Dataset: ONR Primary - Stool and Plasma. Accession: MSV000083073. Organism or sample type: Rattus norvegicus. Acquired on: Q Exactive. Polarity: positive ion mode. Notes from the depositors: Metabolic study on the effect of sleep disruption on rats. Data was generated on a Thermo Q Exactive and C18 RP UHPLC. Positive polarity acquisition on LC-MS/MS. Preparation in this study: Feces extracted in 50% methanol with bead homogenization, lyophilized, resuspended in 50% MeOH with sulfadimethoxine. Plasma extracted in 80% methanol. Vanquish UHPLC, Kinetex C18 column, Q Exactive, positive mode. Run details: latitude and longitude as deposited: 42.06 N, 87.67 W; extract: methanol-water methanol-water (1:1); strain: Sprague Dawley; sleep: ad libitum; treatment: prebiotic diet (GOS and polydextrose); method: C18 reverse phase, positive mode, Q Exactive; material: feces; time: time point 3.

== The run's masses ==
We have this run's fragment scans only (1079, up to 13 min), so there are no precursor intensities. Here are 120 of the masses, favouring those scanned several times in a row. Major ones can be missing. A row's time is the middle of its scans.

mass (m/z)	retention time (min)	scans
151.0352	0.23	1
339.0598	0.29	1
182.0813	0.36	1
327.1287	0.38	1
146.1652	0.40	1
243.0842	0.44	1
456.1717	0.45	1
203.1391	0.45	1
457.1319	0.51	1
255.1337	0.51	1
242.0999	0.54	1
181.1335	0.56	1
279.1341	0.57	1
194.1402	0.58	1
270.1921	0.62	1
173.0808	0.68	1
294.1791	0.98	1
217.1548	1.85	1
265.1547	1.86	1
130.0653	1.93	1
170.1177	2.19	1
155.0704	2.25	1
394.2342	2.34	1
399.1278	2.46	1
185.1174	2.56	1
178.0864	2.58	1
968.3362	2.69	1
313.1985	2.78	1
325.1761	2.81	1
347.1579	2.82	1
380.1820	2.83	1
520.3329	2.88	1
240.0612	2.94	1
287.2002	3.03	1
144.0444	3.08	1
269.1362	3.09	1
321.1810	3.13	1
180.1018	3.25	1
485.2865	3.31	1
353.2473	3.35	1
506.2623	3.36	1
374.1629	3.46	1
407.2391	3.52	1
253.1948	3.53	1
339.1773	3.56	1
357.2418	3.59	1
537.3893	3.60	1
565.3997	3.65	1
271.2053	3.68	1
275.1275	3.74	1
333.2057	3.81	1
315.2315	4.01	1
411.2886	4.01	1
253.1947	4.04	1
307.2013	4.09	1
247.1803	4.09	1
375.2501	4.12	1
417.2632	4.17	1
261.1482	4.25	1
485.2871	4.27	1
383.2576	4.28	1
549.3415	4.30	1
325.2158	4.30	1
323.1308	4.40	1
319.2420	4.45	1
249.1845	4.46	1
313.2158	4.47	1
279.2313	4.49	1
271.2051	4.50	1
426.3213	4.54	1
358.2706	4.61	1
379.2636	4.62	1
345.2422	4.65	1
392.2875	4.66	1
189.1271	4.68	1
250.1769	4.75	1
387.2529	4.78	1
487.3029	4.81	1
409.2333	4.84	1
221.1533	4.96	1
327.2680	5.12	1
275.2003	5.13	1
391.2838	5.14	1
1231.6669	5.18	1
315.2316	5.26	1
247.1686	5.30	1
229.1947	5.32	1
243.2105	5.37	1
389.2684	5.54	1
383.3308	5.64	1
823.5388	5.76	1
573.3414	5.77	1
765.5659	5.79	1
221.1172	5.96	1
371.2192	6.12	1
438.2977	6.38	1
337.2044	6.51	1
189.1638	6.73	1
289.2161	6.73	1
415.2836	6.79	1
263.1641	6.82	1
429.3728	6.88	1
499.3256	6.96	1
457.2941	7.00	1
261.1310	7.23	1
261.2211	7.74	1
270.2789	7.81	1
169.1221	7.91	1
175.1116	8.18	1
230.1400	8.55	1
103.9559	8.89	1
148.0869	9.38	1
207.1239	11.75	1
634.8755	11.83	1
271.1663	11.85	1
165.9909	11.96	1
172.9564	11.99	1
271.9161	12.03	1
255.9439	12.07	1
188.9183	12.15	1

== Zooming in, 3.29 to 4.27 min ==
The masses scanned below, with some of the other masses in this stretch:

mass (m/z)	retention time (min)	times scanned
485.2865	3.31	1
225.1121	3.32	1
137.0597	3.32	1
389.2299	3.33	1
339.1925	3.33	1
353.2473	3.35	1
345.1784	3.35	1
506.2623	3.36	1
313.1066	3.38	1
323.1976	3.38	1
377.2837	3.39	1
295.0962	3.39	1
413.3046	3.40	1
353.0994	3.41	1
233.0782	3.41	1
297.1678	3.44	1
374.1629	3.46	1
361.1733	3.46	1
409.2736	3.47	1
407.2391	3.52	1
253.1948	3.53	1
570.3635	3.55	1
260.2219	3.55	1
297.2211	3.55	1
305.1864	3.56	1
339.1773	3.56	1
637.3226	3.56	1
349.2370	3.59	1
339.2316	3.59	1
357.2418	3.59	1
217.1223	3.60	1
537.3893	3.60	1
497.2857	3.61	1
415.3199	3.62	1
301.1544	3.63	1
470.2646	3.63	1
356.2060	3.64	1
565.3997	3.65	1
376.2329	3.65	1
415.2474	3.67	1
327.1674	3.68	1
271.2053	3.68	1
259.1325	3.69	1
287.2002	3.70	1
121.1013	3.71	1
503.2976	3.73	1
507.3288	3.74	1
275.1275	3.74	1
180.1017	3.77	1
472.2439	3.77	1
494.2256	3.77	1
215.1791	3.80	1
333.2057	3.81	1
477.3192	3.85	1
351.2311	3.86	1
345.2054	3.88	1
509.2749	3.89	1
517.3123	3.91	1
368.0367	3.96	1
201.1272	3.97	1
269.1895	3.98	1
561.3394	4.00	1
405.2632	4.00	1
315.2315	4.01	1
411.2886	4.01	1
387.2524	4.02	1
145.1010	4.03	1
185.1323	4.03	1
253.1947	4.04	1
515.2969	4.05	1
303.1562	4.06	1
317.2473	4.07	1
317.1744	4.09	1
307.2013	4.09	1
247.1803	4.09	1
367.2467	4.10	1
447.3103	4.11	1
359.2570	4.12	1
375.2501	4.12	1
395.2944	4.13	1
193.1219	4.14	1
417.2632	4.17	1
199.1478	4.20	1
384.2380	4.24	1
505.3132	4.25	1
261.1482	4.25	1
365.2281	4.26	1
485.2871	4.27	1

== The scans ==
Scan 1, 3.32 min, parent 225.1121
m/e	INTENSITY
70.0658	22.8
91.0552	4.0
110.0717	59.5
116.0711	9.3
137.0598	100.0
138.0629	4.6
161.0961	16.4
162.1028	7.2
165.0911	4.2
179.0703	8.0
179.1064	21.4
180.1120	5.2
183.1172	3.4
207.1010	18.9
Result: Neutral losses: H2O to 207.1010, CH2O2 to 179.1064, CH2O2 + H2O to 161.0961. Low-mass fragments fit 162.1028 C9H12N3+, 116.0711 C5H10NO2+, 110.0717 C5H8N3+, 70.0658 C4H8N+. No formula scored well. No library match.

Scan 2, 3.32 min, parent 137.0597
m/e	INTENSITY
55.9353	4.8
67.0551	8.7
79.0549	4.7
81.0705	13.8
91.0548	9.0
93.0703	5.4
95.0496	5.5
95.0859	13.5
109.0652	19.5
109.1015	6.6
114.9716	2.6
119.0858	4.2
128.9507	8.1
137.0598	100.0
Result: C8H9O2+; most likely C8H8O2 as [M+H]+. No structure assigned.
Fragment ions: 67.0551 C5H7+ (loss of C3H2O2) | 79.0549 C6H7+ (loss of C2H2O2) | 81.0705 C6H9+ (loss of C2O2) | 91.0548 C7H7+ (loss of CH2O2) | 93.0703 C7H9+ (loss of CO2) | 95.0496 C6H7O+ (loss of C2H2O) | 109.0652 C7H9O+ (loss of CO) | 137.0598 C8H9O2+ precursor

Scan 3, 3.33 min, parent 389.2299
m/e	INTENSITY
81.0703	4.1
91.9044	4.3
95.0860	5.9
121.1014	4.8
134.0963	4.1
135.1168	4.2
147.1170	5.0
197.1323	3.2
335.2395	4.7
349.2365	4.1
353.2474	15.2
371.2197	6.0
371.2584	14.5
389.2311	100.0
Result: Neutral losses: H2O to 371.2197. Low-mass fragments fit 147.1170 C11H15+, 135.1168 C10H15+, 134.0963 C9H12N+, 121.1014 C9H13+, 95.0860 C7H11+, 81.0703 C6H9+. No formula scored well. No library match.

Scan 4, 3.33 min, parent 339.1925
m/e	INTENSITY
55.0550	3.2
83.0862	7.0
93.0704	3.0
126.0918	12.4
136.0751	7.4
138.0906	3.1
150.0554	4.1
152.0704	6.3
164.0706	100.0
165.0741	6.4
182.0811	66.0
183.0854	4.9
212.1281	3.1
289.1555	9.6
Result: Ion formula probably C20H28NaO3+. Another ion of the same compound would help confirm this. Some main peaks are unassigned, so the spectrum may be mixed.

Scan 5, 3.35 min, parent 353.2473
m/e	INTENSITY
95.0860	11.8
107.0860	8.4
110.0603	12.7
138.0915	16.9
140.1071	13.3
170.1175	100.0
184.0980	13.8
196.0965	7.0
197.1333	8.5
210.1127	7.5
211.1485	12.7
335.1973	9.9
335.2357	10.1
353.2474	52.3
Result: The ion is C24H33O2+. A better scan would help confirm this. Some main peaks are unassigned, so the spectrum may be mixed.

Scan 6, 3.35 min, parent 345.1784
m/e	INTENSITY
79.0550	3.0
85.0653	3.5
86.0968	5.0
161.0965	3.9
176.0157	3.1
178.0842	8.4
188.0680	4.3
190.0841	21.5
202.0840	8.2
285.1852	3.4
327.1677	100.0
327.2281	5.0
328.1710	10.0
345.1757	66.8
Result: Neutral losses: H2O to 327.1677. Low-mass fragments fit 86.0968 C5H12N+. Formula candidates: C17H26N2NaO4+ 0.31. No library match.

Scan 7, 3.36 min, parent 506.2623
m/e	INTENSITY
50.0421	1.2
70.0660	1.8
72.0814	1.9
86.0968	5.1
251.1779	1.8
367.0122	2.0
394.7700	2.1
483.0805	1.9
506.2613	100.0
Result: [M+Na]+ of C27H37N3O5; best candidate, uncertain: CC(=O)NCCCCN(CCCNC(=O)CCc1ccc(O)cc1)C(=O)CCc1ccc(O)cc1. Another ion of the same compound would help confirm this.
Fragment ions: 70.0660 C4H8N+ | 72.0814 C4H10N+ | 86.0968 C5H12N+ | 506.2613 C27H37N3NaO5+ precursor

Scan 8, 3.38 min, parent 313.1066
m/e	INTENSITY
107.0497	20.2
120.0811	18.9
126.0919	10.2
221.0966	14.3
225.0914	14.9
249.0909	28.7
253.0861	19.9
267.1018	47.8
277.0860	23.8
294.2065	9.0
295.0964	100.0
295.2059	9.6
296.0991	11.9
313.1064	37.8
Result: Neutral losses: H2O to 295.0964, 2 H2O to 277.0860, CH2O2 to 267.1018, CH2O2 + H2O to 249.0909. Formula candidates: C10H21N2O7S+ 0.77. Top candidate: [M+H]+ of C10H20N2O7S. Assuming C10H21N2O7S+: fragments: 295.0964 C10H19N2O6S+, 277.0860 C10H17N2O5S+, 267.1018 C9H19N2O5S+, 253.0861 C8H17N2O5S+, 249.0909 C9H17N2O4S+, 225.0914 C7H17N2O4S+, 221.0966 C8H17N2O3S+, 126.0919 C7H12NO+, 120.0811 C8H10N+, 107.0497 C7H7O+. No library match.

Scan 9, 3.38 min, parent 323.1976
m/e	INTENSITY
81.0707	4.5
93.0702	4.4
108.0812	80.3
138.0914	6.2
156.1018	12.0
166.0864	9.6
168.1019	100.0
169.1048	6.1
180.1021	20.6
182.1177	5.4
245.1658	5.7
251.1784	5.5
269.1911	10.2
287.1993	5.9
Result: Ion formula probably C17H27N2O4+.
Fragment ions: 81.0707 C6H9+ | 93.0702 C7H9+ | 108.0812 C7H10N+ | 138.0914 C8H12NO+ (loss of C9H15NO3) | 156.1018 C8H14NO2+ (loss of C9H13NO2) | 166.0864 C9H12NO2+ (loss of C8H15NO2) | 168.1019 C9H14NO2+ (loss of C8H13NO2) | 180.1021 C10H14NO2+ (loss of C7H13NO2) | 182.1177 C10H16NO2+ (loss of C7H11NO2) | 245.1658 C15H21N2O+ (loss of C2H6O3)

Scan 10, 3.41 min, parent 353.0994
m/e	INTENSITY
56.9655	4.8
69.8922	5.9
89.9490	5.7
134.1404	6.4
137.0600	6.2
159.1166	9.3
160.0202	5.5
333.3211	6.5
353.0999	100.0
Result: Ion formula probably C18H18NaO6+. A better scan would help confirm this.

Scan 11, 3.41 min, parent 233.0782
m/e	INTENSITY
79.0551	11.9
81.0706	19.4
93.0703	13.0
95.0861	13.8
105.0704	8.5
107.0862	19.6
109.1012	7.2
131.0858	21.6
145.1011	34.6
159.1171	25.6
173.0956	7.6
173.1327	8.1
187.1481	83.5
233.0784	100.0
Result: C11H14NaO4+; most likely C11H14O4 as [M+Na]+. No structure assigned.
Chance of each structure for C11H14O4 [M+Na]+: 13% COc1ccc(CCC(=O)O)cc1OC | 87% other
Fragment ions: 79.0551 C6H7+ (loss of C5H7NaO4) | 81.0706 C6H9+ (loss of C5H5NaO4) | 93.0703 C7H9+ (loss of C4H5NaO4) | 95.0861 C7H11+ (loss of C4H3NaO4) | 105.0704 C8H9+ (loss of C3H5NaO4) | 107.0862 C8H11+ (loss of C3H3NaO4) | 109.1012 C8H13+ (loss of C3HNaO4) | 131.0858 C10H11+ (loss of CH3NaO4) | 233.0784 C11H14NaO4+ precursor

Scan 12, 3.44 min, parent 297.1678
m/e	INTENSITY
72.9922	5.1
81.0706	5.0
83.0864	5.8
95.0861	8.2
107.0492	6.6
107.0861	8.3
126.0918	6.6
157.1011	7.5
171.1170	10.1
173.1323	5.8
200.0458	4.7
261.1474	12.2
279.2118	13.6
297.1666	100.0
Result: Ion formula probably C14H26NaO5+. This spectrum alone may not be enough to confirm it.
Fragment ions: 72.9922 C2HO3+ | 81.0706 C6H9+ | 83.0864 C6H11+ | 95.0861 C7H11+ | 107.0492 C7H7O+ | 107.0861 C8H11+ | 157.1011 C12H13+ | 171.1170 C13H15+ | 173.1323 C13H17+ | 297.1666 C14H26NaO5+ precursor

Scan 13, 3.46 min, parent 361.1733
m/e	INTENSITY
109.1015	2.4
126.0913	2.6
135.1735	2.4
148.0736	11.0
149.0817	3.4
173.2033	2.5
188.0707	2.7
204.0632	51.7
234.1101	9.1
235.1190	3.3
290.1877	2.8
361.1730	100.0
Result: Ion formula probably C17H26N2NaO5+. A better scan would help confirm this.
Fragment ions: 109.1015 C8H13+ | 126.0913 C7H12NO+ | 148.0736 C7H11NNaO+ | 149.0817 C6H13O4+ | 188.0707 C11H10NO2+ | 204.0632 C9H11NNaO3+ (loss of C8H15NO2) | 234.1101 C11H17NNaO3+ (loss of C6H9NO2) | 361.1730 C17H26N2NaO5+ precursor

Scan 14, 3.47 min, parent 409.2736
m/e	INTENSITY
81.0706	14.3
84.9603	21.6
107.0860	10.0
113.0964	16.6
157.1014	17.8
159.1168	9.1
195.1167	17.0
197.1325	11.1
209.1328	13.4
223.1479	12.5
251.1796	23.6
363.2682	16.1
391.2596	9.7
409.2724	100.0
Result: Neutral losses: CH2O2 to 363.2682. Low-mass fragments fit 159.1168 C12H15+, 157.1014 C12H13+, 113.0964 C7H13O+, 107.0860 C8H11+, 81.0706 C6H9+. No formula scored well. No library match.

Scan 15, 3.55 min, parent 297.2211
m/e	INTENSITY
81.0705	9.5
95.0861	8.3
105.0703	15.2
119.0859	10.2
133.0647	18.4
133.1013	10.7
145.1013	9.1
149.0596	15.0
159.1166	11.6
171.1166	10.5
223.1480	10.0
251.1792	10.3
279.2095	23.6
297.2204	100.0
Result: The ion is C21H29O+.
Fragment ions: 81.0705 C6H9+ | 95.0861 C7H11+ | 105.0703 C8H9+ (loss of C13H20O) | 119.0859 C9H11+ (loss of C12H18O) | 133.0647 C9H9O+ (loss of C12H20) | 133.1013 C10H13+ (loss of C11H16O) | 145.1013 C11H13+ (loss of C10H16O) | 159.1166 C12H15+ (loss of C9H14O) | 171.1166 C13H15+ (loss of C8H14O) | 223.1480 C17H19+ (loss of C4H10O) | 251.1792 C19H23+ (loss of C2H6O) | 297.2204 C21H29O+ precursor

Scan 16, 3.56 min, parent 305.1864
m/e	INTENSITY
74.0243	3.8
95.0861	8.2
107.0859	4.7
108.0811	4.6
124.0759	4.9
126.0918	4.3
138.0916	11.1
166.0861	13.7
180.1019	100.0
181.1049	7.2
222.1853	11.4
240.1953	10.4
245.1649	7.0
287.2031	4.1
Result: The ion is C17H25N2O3+. A better scan would help confirm this.
Fragment ions: 95.0861 C7H11+ | 107.0859 C8H11+ (loss of C9H14N2O3) | 108.0811 C7H10N+ (loss of C10H15NO3) | 124.0759 C7H10NO+ (loss of C10H15NO2) | 126.0918 C7H12NO+ (loss of C10H13NO2) | 138.0916 C8H12NO+ (loss of C9H13NO2) | 166.0861 C9H12NO2+ (loss of C8H13NO) | 180.1019 C10H14NO2+ (loss of C7H11NO) | 222.1853 C14H24NO+ (loss of C3HNO2) | 245.1649 C15H21N2O+ (loss of C2H4O2)

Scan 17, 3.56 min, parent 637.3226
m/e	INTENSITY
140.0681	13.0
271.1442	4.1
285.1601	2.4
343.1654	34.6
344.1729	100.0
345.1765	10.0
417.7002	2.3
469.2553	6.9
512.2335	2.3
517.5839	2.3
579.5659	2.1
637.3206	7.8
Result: Ion formula probably C34H45N4O8+. Another ion of the same compound would help confirm this.
Fragment ions: 271.1442 C16H19N2O2+ | 343.1654 C19H23N2O4+ | 344.1729 C19H24N2O4+• | 469.2553 C23H37N2O8+ (loss of C11H8N2) | 637.3206 C34H45N4O8+ precursor

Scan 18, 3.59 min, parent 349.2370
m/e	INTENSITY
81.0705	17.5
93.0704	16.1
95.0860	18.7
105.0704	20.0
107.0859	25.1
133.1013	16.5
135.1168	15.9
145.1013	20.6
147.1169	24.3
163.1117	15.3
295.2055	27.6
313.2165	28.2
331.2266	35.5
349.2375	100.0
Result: [M+H]+ of C21H32O4; a weak lead is Alfadolone, CC12CC(=O)C3C(CCC4CC(O)CCC43C)C1CCC2C(=O)CO or something close to it. Class: Steroids and steroid derivatives.
Chance of each structure for C21H32O4 [M+H]+: 30% Alfadolone, CC12CC(=O)C3C(CCC4CC(O)CCC43C)C1CCC2C(=O)CO | 20% CC(=O)C1(O)CCC2C3CCC4CC(O)CCC4(C)C3C(=O)CC21C | 7% CC(=O)C1CCC2C3CCC4CC(O)C(O)CC4(C)C3C(=O)CC12C | 43% other
Fragment ions: 81.0705 C6H9+ | 93.0704 C7H9+ | 95.0860 C7H11+ | 105.0704 C8H9+ | 107.0859 C8H11+ | 133.1013 C10H13+ | 135.1168 C10H15+ | 145.1013 C11H13+ | 147.1169 C11H15+ | 163.1117 C11H15O+ (loss of C10H18O3) | 295.2055 C21H27O+ (loss of 3 H2O) | 313.2165 C21H29O2+ (loss of 2 H2O) | 331.2266 C21H31O3+ (loss of H2O) | 349.2375 C21H33O4+ precursor

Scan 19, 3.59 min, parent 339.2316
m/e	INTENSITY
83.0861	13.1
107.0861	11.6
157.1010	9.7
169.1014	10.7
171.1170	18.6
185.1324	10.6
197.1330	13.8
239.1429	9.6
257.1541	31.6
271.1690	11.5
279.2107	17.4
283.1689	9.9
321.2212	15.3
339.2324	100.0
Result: Ion formula probably C23H31O2+. A better scan would help confirm this.
Fragment ions: 83.0861 C6H11+ | 107.0861 C8H11+ | 157.1010 C12H13+ (loss of C11H18O2) | 169.1014 C13H13+ (loss of C10H18O2) | 171.1170 C13H15+ (loss of C10H16O2) | 185.1324 C14H17+ (loss of C9H14O2) | 197.1330 C15H17+ (loss of C8H14O2) | 239.1429 C17H19O+ (loss of C6H12O) | 257.1541 C17H21O2+ (loss of C6H10) | 271.1690 C18H23O2+ (loss of C5H8) | 279.2107 C21H27+ (loss of C2H4O2) | 283.1689 C19H23O2+ (loss of C4H8) | 321.2212 C23H29O+ (loss of H2O) | 339.2324 C23H31O2+ precursor

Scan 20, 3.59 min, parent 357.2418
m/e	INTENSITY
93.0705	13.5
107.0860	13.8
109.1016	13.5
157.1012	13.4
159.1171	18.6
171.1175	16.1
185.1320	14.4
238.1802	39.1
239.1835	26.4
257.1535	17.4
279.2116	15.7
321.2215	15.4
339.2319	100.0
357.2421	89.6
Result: Neutral losses: H2O to 339.2319, 2 H2O to 321.2215. Low-mass fragments fit 171.1175 C13H15+, 159.1171 C12H15+, 157.1012 C12H13+, 109.1016 C8H13+, 107.0860 C8H11+, 93.0705 C7H9+. No formula scored well. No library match.

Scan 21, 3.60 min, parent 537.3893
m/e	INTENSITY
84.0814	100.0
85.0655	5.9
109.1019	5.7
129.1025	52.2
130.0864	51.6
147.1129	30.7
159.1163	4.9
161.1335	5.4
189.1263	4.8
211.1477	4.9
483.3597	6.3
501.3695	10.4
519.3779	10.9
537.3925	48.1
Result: C30H53N2O6+; most likely C30H52N2O6 as [M+H]+. No structure assigned. Class: Steroids and steroid derivatives.
Chance of each structure for C30H52N2O6 [M+H]+: 7% Lys-bMCA, CC(CCC(=O)NC(CCCCN)C(=O)O)C1CCC2C3C(O)C(O)C4CC(O)CCC4(C)C3CCC12C (in silico) | 5% Lys-CA, CC(CCC(=O)NC(CCCCN)C(=O)O)C1CCC2C3C(O)CC4CC(O)CCC4(C)C3CC(O)C12C | 88% other
Fragment ions: 84.0814 C5H10N+ | 85.0655 C5H9O+ | 109.1019 C8H13+ | 129.1025 C6H13N2O+ | 130.0864 C6H12NO2+ | 147.1129 C6H15N2O2+ | 159.1163 C12H15+ | 161.1335 C12H17+ | 211.1477 C16H19+ | 483.3597 C30H47N2O3+ (loss of 3 H2O) | 501.3695 C30H49N2O4+ (loss of 2 H2O) | 537.3925 C30H53N2O6+ precursor

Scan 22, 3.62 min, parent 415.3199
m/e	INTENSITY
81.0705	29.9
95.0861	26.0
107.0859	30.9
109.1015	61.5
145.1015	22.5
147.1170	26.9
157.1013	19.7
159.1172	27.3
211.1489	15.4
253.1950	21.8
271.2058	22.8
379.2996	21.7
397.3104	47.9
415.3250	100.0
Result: Neutral losses: H2O to 397.3104, 2 H2O to 379.2996. Low-mass fragments fit 159.1172 C12H15+, 157.1013 C12H13+, 147.1170 C11H15+, 145.1015 C11H13+, 109.1015 C8H13+, 107.0859 C8H11+, 95.0861 C7H11+, 81.0705 C6H9+. No formula scored well. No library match.

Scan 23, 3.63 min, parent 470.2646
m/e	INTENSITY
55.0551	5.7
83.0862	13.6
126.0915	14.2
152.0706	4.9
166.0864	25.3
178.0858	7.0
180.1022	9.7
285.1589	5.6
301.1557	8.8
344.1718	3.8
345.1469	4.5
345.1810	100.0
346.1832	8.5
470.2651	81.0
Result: Ion formula probably C26H36N3O5+. Possibly formed in the source.
Fragment ions: 55.0551 C4H7+ | 83.0862 C6H11+ | 126.0915 C7H12NO+ | 152.0706 C8H10NO2+ | 166.0864 C9H12NO2+ | 178.0858 C10H12NO2+ | 180.1022 C10H14NO2+ | 301.1557 C17H21N2O3+ (loss of C9H15NO2) | 345.1810 C19H25N2O4+ (loss of C7H11NO) | 470.2651 C26H36N3O5+ precursor

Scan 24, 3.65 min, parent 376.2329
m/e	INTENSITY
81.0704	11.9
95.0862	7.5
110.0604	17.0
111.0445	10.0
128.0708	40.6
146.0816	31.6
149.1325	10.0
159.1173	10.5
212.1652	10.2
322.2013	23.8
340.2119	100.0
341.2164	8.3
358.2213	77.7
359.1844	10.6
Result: C18H34NO7+; most likely C18H33NO7 as [M+H]+. No structure assigned.
Fragment ions: 81.0704 C6H9+ | 95.0862 C7H11+ | 110.0604 C6H8NO+ | 111.0445 C6H7O2+ | 128.0708 C6H10NO2+ | 146.0816 C6H12NO3+ | 149.1325 C11H17+ | 159.1173 C12H15+ | 212.1652 C12H22NO2+ (loss of C6H12O5) | 322.2013 C18H28NO4+ (loss of 3 H2O) | 340.2119 C18H30NO5+ (loss of 2 H2O)

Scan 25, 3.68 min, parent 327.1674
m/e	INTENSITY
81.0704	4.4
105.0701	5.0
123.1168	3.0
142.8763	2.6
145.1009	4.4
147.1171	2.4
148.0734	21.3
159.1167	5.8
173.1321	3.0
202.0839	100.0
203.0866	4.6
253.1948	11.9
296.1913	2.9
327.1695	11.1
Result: The ion is C17H24N2NaO3+. Another ion of the same compound would help confirm this.
Fragment ions: 81.0704 C6H9+ | 105.0701 C8H9+ | 145.1009 C11H13+ (loss of C6H11N2NaO3) | 148.0734 C7H11NNaO+ (loss of C10H13NO2) | 159.1167 C12H15+ (loss of C5H9N2NaO3) | 202.0839 C10H13NNaO2+ (loss of C7H11NO) | 327.1695 C17H24N2NaO3+ precursor

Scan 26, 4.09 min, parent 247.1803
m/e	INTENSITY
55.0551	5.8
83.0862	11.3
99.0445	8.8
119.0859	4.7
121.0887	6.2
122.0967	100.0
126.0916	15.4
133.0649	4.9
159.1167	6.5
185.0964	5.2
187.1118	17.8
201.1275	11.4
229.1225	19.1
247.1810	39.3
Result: The ion is C15H23N2O+.
Fragment ions: 55.0551 C4H7+ (loss of C11H16N2O) | 83.0862 C6H11+ (loss of C9H12N2O) | 119.0859 C9H11+ (loss of C6H12N2O) | 122.0967 C8H12N+ (loss of C7H11NO) | 126.0916 C7H12NO+ (loss of C8H11N) | 133.0649 C9H9O+ (loss of C6H14N2) | 159.1167 C12H15+ (loss of C3H8N2O) | 187.1118 C13H15O+ (loss of C2H8N2) | 201.1275 C14H17O+ (loss of CH6N2) | 247.1810 C15H23N2O+ precursor

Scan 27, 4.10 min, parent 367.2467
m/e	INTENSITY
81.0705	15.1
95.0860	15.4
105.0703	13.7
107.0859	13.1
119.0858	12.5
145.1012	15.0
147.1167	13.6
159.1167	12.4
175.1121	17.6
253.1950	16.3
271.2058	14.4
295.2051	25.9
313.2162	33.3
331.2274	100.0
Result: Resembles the [M+H]+ spectrum of Ciprostene (CCCCCC(O)C=CC1C(O)CC2(C)CC(=CCCCC(=O)O)CC12, m/z 365.2686); the precursor differs by +O -CH2. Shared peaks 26, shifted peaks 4. Likely C21H34O5, observed as [M+H]+. The scaffold is a hypothesis.
Fragment ions: 81.0705 C6H9+ | 95.0860 C7H11+ | 105.0703 C8H9+ | 107.0859 C8H11+ | 119.0858 C9H11+ | 145.1012 C11H13+ | 147.1167 C11H15+ | 159.1167 C12H15+ | 175.1121 C12H15O+ (loss of C9H20O4) | 313.2162 C21H29O2+ (loss of 3 H2O) | 331.2274 C21H31O3+ (loss of 2 H2O)

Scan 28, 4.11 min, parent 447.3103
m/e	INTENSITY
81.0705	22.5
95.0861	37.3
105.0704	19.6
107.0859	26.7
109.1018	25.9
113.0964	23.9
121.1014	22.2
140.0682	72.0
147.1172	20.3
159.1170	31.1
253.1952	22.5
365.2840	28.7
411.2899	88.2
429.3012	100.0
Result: The ion is C27H43O5+. Class: Steroids and steroid derivatives.
Fragment ions: 81.0705 C6H9+ | 95.0861 C7H11+ | 105.0704 C8H9+ | 107.0859 C8H11+ | 109.1018 C8H13+ | 113.0964 C7H13O+ | 121.1014 C9H13+ | 147.1172 C11H15+ | 159.1170 C12H15+ | 253.1952 C19H25+ (loss of C8H18O5) | 365.2840 C26H37O+ | 411.2899 C27H39O3+ (loss of 2 H2O) | 429.3012 C27H41O4+ (loss of H2O)

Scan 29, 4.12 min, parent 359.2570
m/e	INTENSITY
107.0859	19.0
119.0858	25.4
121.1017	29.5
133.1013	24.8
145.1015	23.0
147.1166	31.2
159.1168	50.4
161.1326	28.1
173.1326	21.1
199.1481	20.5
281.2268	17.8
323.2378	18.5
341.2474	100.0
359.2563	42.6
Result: The ion is C23H35O3+.
Fragment ions: 107.0859 C8H11+ | 119.0858 C9H11+ | 121.1017 C9H13+ | 133.1013 C10H13+ | 145.1015 C11H13+ | 147.1166 C11H15+ | 159.1168 C12H15+ | 161.1326 C12H17+ (loss of C11H18O3) | 173.1326 C13H17+ (loss of C10H18O3) | 199.1481 C15H19+ (loss of C8H16O3) | 281.2268 C21H29+ (loss of C2H6O3) | 323.2378 C23H31O+ (loss of 2 H2O) | 341.2474 C23H33O2+ (loss of H2O) | 359.2563 C23H35O3+ precursor

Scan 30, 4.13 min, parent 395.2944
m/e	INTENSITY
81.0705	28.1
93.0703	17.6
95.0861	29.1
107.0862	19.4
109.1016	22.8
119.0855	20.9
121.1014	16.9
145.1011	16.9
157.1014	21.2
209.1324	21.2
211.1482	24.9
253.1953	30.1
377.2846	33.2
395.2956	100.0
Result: The ion is C27H39O2+. Class: Steroids and steroid derivatives.
Chance of each structure for C27H40O3 [M+H-H2O]+: 12% Calcipotriol, C=C1C(=CC=C2CCCC3(C)C2CCC3C(C)C=CC(O)C2CC2)CC(O)CC1O | 88% other
Fragment ions: 81.0705 C6H9+ | 93.0703 C7H9+ | 95.0861 C7H11+ | 107.0862 C8H11+ | 109.1016 C8H13+ | 119.0855 C9H11+ | 121.1014 C9H13+ | 145.1011 C11H13+ | 157.1014 C12H13+ | 209.1324 C16H17+ (loss of C11H22O2) | 211.1482 C16H19+ (loss of C11H20O2) | 253.1953 C19H25+ (loss of C8H14O2) | 377.2846 C27H37O+ (loss of H2O) | 395.2956 C27H39O2+ precursor

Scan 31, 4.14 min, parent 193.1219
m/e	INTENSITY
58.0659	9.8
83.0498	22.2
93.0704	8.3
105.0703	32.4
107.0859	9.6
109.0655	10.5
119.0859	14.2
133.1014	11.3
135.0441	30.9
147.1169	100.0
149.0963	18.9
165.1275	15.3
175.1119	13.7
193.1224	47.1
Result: The ion is C12H17O2+.
Fragment ions: 83.0498 C5H7O+ (loss of C7H10O) | 93.0704 C7H9+ (loss of C5H8O2) | 105.0703 C8H9+ (loss of C4H8O2) | 107.0859 C8H11+ (loss of C4H6O2) | 109.0655 C7H9O+ (loss of C5H8O) | 119.0859 C9H11+ (loss of C3H6O2) | 133.1014 C10H13+ (loss of C2H4O2) | 135.0441 C8H7O2+ (loss of C4H10) | 147.1169 C11H15+ (loss of CH2O2) | 149.0963 C10H13O+ (loss of C2H4O) | 165.1275 C11H17O+ (loss of CO) | 175.1119 C12H15O+ (loss of H2O) | 193.1224 C12H17O2+ precursor

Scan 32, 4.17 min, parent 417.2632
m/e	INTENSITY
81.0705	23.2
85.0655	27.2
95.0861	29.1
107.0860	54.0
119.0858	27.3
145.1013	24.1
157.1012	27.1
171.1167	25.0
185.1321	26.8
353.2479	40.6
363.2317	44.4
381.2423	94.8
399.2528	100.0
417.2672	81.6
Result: Level 3: related to the [M+H-H2O]+ ion of Gitoxigenin, CC12CCC(O)CC1CCC1C2CCC2(C)C(C3=CC(=O)OC3)C(O)CC12O, with +C2H4O (+44.0262 Da). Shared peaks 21, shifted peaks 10. Ion formula C25H37O5+. The scaffold is a hypothesis.
Fragment ions: 81.0705 C6H9+ | 95.0861 C7H11+ | 107.0860 C8H11+ | 119.0858 C9H11+ | 145.1013 C11H13+ | 157.1012 C12H13+ | 171.1167 C13H15+ | 185.1321 C14H17+ | 353.2479 C24H33O2+ (loss of CH2O2 + H2O) | 363.2317 C25H31O2+ (loss of 3 H2O) | 381.2423 C25H33O3+ (loss of 2 H2O) | 399.2528 C25H35O4+ (loss of H2O) | 417.2672 C25H37O5+ precursor

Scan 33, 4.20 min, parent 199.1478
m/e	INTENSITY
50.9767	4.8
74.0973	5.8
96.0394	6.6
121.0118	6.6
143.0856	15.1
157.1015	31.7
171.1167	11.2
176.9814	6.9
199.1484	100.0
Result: The ion is C15H19+.
Fragment ions: 143.0856 C11H11+ (loss of C4H8) | 157.1015 C12H13+ (loss of C3H6) | 171.1167 C13H15+ (loss of C2H4) | 199.1484 C15H19+ precursor

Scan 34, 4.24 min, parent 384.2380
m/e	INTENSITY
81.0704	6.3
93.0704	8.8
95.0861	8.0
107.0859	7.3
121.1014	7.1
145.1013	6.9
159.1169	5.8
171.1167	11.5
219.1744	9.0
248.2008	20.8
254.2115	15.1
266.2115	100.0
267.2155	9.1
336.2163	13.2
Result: Ion formula probably C20H34NO6+.
Fragment ions: 81.0704 C6H9+ | 93.0704 C7H9+ | 95.0861 C7H11+ | 107.0859 C8H11+ | 121.1014 C9H13+ | 145.1013 C11H13+ | 159.1169 C12H15+ | 171.1167 C13H15+ | 219.1744 C15H23O+ (loss of C5H11NO5) | 248.2008 C16H26NO+ (loss of C4H8O5) | 254.2115 C15H28NO2+ (loss of C5H6O4) | 266.2115 C16H28NO2+ (loss of C4H6O4)

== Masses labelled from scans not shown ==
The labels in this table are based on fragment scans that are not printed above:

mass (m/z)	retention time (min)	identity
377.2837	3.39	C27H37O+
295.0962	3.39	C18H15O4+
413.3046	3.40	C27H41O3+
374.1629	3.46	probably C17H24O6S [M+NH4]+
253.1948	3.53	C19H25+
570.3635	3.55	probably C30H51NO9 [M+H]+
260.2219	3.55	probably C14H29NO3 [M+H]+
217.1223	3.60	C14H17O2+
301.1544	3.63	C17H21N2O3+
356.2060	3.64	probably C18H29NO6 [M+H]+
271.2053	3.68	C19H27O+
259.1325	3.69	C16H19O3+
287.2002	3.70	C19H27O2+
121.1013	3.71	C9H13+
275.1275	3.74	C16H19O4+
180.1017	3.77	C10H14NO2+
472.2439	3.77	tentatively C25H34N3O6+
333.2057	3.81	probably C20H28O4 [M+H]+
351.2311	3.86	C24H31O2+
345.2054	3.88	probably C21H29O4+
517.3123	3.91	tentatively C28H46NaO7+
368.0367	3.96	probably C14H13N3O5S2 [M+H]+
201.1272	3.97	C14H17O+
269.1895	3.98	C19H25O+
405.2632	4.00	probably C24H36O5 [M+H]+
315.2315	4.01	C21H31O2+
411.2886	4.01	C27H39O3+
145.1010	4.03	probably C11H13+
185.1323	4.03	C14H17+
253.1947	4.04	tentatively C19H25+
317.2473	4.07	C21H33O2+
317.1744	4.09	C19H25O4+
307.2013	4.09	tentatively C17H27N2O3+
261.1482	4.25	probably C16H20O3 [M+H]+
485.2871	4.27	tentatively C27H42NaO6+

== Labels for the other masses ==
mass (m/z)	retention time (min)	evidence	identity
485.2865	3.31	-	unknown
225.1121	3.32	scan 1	unknown
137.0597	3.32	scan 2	probably C8H8O2 [M+H]+
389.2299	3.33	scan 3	unknown
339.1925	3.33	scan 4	tentatively C20H28NaO3+ (the spectrum may be mixed)
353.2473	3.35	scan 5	probably C24H33O2+ (the spectrum may be mixed)
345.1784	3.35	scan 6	unknown
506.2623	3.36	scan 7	tentatively CC(=O)NCCCCN(CCCNC(=O)CCc1ccc(O)cc1)C(=O)CCc1ccc(O)cc1, C27H37N3O5 [M+Na]+
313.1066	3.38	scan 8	unknown
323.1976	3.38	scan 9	tentatively C17H27N2O4+
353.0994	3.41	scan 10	tentatively C18H18NaO6+
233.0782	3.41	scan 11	probably C11H14O4 [M+Na]+
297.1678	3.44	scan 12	tentatively C14H26NaO5+
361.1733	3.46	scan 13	tentatively C17H26N2NaO5+
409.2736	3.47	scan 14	unknown
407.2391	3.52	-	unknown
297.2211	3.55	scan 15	C21H29O+
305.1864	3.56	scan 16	probably C17H25N2O3+
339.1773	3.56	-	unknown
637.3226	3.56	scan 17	tentatively C34H45N4O8+
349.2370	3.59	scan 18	tentatively Alfadolone or an isomer, C21H32O4 [M+H]+
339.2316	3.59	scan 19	tentatively C23H31O2+
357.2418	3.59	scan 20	unknown
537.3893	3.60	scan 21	probably C30H52N2O6 [M+H]+
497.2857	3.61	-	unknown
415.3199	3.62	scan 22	unknown
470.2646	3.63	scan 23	tentatively C26H36N3O5+
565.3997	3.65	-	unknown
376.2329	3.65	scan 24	probably C18H33NO7 [M+H]+
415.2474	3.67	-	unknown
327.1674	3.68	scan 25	probably C17H24N2NaO3+
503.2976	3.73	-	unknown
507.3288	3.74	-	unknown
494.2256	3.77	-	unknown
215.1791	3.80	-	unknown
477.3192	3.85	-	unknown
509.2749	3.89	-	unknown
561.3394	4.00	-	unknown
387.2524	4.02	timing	probably [M+H-H2O]+ of the molecule that gives 405.2632 (C24H36O5)
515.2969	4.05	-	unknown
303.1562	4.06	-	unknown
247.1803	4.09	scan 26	C15H23N2O+
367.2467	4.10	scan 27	probably C21H34O5 [M+H]+
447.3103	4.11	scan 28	C27H43O5+
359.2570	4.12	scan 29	C23H35O3+
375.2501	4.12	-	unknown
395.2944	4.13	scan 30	C27H39O2+
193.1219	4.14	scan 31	C12H17O2+
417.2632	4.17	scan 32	C25H37O5+
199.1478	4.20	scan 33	C15H19+
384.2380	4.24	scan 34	tentatively C20H34NO6+
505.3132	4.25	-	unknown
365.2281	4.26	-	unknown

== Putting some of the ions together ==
- At 4.00 min, 2 masses probably come from one molecule, C24H36O5: 405.2632 [M+H]+ and 387.2524 [M+H-H2O]+.